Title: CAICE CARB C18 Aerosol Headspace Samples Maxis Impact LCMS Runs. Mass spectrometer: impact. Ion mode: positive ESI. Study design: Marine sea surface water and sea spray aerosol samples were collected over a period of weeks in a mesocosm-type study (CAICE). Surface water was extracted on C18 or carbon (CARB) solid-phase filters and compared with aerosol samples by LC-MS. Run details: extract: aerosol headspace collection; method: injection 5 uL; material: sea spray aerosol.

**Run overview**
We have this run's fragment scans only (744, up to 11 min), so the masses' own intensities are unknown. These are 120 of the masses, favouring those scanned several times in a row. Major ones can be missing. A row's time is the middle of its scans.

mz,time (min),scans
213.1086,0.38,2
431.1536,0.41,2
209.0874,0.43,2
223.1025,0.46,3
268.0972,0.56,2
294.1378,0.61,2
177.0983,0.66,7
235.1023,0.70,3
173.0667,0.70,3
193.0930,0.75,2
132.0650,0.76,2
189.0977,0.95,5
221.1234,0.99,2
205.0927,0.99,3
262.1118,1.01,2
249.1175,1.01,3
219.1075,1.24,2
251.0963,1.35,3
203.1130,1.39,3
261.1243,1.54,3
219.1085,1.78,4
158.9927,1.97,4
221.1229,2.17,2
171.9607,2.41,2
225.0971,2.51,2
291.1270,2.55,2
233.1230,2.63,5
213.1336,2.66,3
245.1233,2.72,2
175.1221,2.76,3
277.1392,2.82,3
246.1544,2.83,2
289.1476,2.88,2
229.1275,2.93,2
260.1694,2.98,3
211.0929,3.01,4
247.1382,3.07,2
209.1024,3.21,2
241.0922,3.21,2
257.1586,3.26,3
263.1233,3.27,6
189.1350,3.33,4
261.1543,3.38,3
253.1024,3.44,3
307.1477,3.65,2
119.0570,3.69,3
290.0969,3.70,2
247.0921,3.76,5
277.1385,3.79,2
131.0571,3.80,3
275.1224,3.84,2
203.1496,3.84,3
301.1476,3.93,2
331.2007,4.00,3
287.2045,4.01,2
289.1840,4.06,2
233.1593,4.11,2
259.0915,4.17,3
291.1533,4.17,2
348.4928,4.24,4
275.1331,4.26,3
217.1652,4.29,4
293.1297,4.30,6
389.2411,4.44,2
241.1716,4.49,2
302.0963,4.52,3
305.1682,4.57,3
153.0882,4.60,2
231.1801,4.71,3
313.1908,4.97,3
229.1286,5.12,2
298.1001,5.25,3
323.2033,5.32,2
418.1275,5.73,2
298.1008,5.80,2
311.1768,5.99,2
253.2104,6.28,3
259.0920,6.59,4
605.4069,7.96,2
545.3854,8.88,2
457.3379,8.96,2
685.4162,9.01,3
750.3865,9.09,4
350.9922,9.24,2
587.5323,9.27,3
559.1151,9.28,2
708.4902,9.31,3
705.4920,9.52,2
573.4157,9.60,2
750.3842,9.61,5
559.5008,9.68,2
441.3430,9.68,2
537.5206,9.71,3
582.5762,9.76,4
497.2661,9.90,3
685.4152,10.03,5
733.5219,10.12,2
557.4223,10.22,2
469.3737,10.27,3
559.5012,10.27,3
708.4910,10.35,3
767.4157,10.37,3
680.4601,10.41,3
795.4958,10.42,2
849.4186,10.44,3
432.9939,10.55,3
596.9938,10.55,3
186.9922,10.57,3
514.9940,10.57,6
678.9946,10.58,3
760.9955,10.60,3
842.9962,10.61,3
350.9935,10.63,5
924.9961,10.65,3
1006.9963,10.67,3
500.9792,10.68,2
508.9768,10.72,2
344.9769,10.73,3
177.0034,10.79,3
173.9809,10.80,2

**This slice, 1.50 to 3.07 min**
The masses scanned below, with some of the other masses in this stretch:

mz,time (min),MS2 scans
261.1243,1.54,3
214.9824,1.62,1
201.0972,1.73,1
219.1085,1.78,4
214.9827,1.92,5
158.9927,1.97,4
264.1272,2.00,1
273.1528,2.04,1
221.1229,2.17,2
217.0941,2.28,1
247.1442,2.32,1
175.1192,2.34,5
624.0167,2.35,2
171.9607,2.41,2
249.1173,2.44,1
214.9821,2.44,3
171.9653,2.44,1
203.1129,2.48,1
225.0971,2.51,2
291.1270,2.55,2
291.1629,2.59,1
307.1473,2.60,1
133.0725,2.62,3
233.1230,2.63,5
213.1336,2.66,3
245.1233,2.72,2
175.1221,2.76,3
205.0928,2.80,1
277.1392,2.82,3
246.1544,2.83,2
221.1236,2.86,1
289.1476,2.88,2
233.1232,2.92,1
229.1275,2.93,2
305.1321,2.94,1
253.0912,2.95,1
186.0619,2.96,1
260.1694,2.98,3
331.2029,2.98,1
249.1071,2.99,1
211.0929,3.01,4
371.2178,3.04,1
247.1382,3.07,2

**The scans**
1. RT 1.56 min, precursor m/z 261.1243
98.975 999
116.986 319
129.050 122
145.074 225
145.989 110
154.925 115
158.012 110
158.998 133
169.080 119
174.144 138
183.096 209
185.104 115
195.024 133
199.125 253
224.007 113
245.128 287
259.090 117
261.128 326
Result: Ion formula probably C14H17N2O3+. A better scan would help confirm this. Some main peaks are unassigned, so the spectrum may be mixed.

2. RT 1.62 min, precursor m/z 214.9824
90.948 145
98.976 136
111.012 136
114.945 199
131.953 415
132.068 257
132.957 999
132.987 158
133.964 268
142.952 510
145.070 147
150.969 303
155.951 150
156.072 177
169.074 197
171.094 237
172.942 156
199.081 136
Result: Likely inorganic or metal-containing ion. A better scan would help confirm this. Confidence 0.76.

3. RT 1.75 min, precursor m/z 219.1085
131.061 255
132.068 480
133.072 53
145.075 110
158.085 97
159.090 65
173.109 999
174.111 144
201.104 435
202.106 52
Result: C12H15N2O2+; most likely C12H14N2O2 as [M+H]+. No structure assigned. Confidence 0.88.
Chance of each structure for C12H14N2O2 [M+H]+: 5-(1H-benzimidazol-2-yl)pentanoic acid, O=C(O)CCCCc1nc2ccccc2[nH]1 6%; 3-(1H-benzimidazol-2-yl)-2,2-dimethylpropanoic acid, CC(C)(Cc1nc2ccccc2[nH]1)C(=O)O 5%; other 89%
Annotated peaks: 145.075 C9H9N2+ loss of C3H6O2; 159.090 C10H11N2+ loss of C2H4O2; 173.109 C11H13N2+ loss of CH2O2; 201.104 C12H13N2O+ loss of H2O

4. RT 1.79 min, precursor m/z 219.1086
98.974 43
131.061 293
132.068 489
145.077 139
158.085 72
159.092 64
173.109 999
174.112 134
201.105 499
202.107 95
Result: C12H15N2O2+; most likely C12H14N2O2 as [M+H]+. No structure assigned. Confidence 0.88.
Chance of each structure for C12H14N2O2 [M+H]+: 5-(1H-benzimidazol-2-yl)pentanoic acid, O=C(O)CCCCc1nc2ccccc2[nH]1 6%; 3-(1H-benzimidazol-2-yl)-2,2-dimethylpropanoic acid, CC(C)(Cc1nc2ccccc2[nH]1)C(=O)O 5%; other 89%
Annotated peaks: 145.077 C9H9N2+ loss of C3H6O2; 159.092 C10H11N2+ loss of C2H4O2; 173.109 C11H13N2+ loss of CH2O2; 201.105 C12H13N2O+ loss of H2O

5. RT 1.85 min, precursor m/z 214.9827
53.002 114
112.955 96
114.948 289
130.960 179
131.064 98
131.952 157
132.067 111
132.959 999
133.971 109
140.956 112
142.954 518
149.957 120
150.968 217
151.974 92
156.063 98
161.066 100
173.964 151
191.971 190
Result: Likely inorganic or metal-containing ion. Confidence 0.80.

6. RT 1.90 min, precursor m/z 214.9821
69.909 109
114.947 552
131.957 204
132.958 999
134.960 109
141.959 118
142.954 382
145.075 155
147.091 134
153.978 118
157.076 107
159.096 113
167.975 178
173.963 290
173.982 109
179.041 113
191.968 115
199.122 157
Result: Likely inorganic or metal-containing ion. A better scan would help confirm this. Confidence 0.78.

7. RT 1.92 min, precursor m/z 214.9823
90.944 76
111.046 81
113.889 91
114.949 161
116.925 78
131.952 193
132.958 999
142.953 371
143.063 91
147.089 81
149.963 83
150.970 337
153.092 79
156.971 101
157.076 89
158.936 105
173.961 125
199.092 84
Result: Likely inorganic or metal-containing ion. Confidence 0.80.

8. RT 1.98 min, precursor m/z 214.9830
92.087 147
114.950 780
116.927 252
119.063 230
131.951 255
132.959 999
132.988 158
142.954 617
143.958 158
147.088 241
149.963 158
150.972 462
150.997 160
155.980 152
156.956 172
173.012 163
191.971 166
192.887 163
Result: Likely inorganic or metal-containing ion. A better scan would help confirm this. Confidence 0.78.

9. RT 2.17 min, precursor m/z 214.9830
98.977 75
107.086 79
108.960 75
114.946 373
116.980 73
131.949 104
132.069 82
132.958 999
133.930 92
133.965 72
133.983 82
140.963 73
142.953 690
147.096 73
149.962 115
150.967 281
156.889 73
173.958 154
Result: Likely inorganic or metal-containing ion. Confidence 0.80.

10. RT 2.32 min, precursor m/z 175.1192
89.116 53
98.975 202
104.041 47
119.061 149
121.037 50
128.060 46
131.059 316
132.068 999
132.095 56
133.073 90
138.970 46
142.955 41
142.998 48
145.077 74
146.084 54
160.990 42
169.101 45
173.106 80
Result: C11H15N2+; most likely C11H14N2 as [M+H]+. No structure assigned. Confidence 0.86.
Chance of each structure for C11H14N2 [M+H]+: 2-Butyl-1H-benzimidazole, CCCCc1nc2ccccc2[nH]1 42%; other 58%
Annotated peaks: 119.061 C7H7N2+ loss of C4H8; 145.077 C9H9N2+ loss of C2H6

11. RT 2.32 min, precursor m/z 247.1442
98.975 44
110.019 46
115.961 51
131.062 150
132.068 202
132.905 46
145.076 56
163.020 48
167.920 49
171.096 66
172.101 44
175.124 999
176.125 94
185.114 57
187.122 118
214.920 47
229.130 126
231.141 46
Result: Ion formula probably C14H19N2O2+. Confidence 0.65.
Annotated peaks: 145.076 C9H9N2+; 175.124 C11H15N2+ loss of C3H4O2; 187.122 C12H15N2+ loss of C2H4O2

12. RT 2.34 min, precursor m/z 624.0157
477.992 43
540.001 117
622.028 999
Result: Likely inorganic or metal-containing ion. A better scan would help confirm this. Confidence 0.72.

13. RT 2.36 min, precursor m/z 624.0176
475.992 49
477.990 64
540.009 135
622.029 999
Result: Likely inorganic or metal-containing ion. A better scan would help confirm this. Confidence 0.75.

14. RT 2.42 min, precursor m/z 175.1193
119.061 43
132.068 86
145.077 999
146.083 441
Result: C11H15N2+; most likely C11H14N2 as [M+H]+. No structure assigned. Confidence 0.85.
Annotated peaks: 119.061 C7H7N2+ loss of C4H8; 145.077 C9H9N2+ loss of C2H6

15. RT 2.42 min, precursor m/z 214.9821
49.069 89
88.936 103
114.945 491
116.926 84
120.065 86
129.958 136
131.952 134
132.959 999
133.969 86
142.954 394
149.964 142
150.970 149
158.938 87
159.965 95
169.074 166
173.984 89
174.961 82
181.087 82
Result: Likely inorganic or metal-containing ion. A better scan would help confirm this. Confidence 0.78.

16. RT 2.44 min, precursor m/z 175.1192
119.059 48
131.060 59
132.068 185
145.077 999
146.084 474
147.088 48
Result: C11H15N2+; most likely C11H14N2 as [M+H]+. No structure assigned. Confidence 0.85.
Annotated peaks: 119.059 C7H7N2+ loss of C4H8; 145.077 C9H9N2+ loss of C2H6

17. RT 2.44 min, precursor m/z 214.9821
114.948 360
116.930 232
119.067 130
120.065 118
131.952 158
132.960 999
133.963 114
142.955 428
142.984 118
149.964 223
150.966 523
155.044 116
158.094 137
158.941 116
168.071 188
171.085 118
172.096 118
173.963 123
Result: Likely inorganic or metal-containing ion. Confidence 0.80.

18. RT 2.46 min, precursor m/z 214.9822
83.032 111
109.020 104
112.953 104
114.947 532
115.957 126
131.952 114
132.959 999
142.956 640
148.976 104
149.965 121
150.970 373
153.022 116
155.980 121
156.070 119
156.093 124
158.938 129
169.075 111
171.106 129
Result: Likely inorganic or metal-containing ion. A better scan would help confirm this. Confidence 0.78.

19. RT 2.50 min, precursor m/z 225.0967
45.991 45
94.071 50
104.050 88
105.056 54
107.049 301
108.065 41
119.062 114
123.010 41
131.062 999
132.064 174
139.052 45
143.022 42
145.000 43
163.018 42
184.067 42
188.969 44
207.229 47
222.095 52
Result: Tentative formulas, best first: C9H13N4O3+ 0.49. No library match.

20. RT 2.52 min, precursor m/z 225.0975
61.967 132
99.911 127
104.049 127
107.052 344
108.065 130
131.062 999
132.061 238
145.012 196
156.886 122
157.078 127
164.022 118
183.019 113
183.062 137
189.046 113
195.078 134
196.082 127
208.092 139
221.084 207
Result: No formula scored well. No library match.

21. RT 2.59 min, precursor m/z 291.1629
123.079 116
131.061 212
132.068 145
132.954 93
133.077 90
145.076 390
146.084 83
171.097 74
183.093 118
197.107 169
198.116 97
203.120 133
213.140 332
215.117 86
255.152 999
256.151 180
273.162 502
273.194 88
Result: Ion formula probably C18H19N4+. A better scan would help confirm this. Some main peaks are unassigned, so the spectrum may be mixed.

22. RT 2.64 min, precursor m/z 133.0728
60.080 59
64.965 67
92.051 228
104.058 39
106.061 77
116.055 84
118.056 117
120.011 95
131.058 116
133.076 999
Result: Losses from the precursor: HCN to 106.061. By mass alone: 60.080 C3H10N+. No formula scored well. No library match.

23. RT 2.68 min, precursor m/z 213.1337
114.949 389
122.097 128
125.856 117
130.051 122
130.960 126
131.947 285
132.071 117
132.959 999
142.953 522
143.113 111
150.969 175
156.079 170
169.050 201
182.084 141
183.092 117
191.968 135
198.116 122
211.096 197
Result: No formula scored well. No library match.

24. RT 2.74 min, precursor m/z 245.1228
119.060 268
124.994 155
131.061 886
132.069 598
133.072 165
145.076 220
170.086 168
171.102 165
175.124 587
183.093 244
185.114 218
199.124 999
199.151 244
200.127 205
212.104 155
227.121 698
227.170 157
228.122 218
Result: No formula scored well. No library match.

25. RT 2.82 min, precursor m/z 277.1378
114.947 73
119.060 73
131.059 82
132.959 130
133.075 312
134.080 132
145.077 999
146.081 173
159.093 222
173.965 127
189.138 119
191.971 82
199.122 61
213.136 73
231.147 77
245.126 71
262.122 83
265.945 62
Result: Tentative formulas, best first: C11H21N2O6+ 0.21. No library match.

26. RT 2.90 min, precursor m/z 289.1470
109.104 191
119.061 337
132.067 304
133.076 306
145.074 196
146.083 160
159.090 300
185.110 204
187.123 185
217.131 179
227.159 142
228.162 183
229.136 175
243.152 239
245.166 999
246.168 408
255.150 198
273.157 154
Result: No formula scored well. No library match.

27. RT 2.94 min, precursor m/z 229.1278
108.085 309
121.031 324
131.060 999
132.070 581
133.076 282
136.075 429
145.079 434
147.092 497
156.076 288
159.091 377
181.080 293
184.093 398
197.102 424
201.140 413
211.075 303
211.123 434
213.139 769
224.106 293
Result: Losses from the precursor: CH4O to 197.102. No formula scored well. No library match.

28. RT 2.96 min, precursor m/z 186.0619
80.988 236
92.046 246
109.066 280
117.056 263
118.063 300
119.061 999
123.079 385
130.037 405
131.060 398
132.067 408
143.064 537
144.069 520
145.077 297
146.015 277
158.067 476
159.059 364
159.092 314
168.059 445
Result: Losses from the precursor: CO to 158.067. No formula scored well. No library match.

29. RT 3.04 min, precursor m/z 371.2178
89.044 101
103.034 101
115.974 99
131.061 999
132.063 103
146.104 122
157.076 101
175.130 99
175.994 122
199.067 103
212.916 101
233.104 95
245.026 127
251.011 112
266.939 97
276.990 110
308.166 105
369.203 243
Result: Ion formula probably C22H28N4Na+. This ion alone may not settle the call.

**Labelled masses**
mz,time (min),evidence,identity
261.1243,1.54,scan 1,tentatively C14H17N2O3+ (the spectrum may be mixed)
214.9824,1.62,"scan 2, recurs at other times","probably an inorganic or metal-containing ion (perhaps background, or a peak's tail)"
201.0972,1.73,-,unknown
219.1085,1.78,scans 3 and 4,probably C12H14N2O2 [M+H]+
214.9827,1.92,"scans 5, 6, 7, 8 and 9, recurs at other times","probably an inorganic or metal-containing ion (perhaps background, or a peak's tail)"
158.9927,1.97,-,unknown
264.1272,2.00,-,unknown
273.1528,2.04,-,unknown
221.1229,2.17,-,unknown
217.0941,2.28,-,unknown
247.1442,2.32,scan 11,tentatively C14H19N2O2+
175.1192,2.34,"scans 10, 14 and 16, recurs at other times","probably C11H14N2 [M+H]+ (perhaps background, or a peak's tail)"
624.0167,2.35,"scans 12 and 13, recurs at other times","probably an inorganic or metal-containing ion (perhaps background, or a peak's tail)"
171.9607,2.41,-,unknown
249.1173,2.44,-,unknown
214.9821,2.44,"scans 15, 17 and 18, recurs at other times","probably an inorganic or metal-containing ion (perhaps background, or a peak's tail)"
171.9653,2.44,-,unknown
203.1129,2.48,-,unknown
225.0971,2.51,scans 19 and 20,unknown
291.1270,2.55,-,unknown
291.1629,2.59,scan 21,tentatively C18H19N4+ (the spectrum may be mixed)
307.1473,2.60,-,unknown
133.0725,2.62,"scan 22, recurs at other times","unknown (perhaps background, or a peak's tail)"
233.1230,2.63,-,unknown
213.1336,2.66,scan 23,unknown
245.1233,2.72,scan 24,unknown
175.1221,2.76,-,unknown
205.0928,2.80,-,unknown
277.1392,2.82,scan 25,unknown
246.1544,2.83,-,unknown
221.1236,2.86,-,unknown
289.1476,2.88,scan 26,unknown
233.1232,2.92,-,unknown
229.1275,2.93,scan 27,unknown
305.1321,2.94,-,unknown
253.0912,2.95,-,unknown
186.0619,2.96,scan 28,unknown
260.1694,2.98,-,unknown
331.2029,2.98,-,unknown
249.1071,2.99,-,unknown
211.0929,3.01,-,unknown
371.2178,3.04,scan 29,tentatively C22H28N4Na+
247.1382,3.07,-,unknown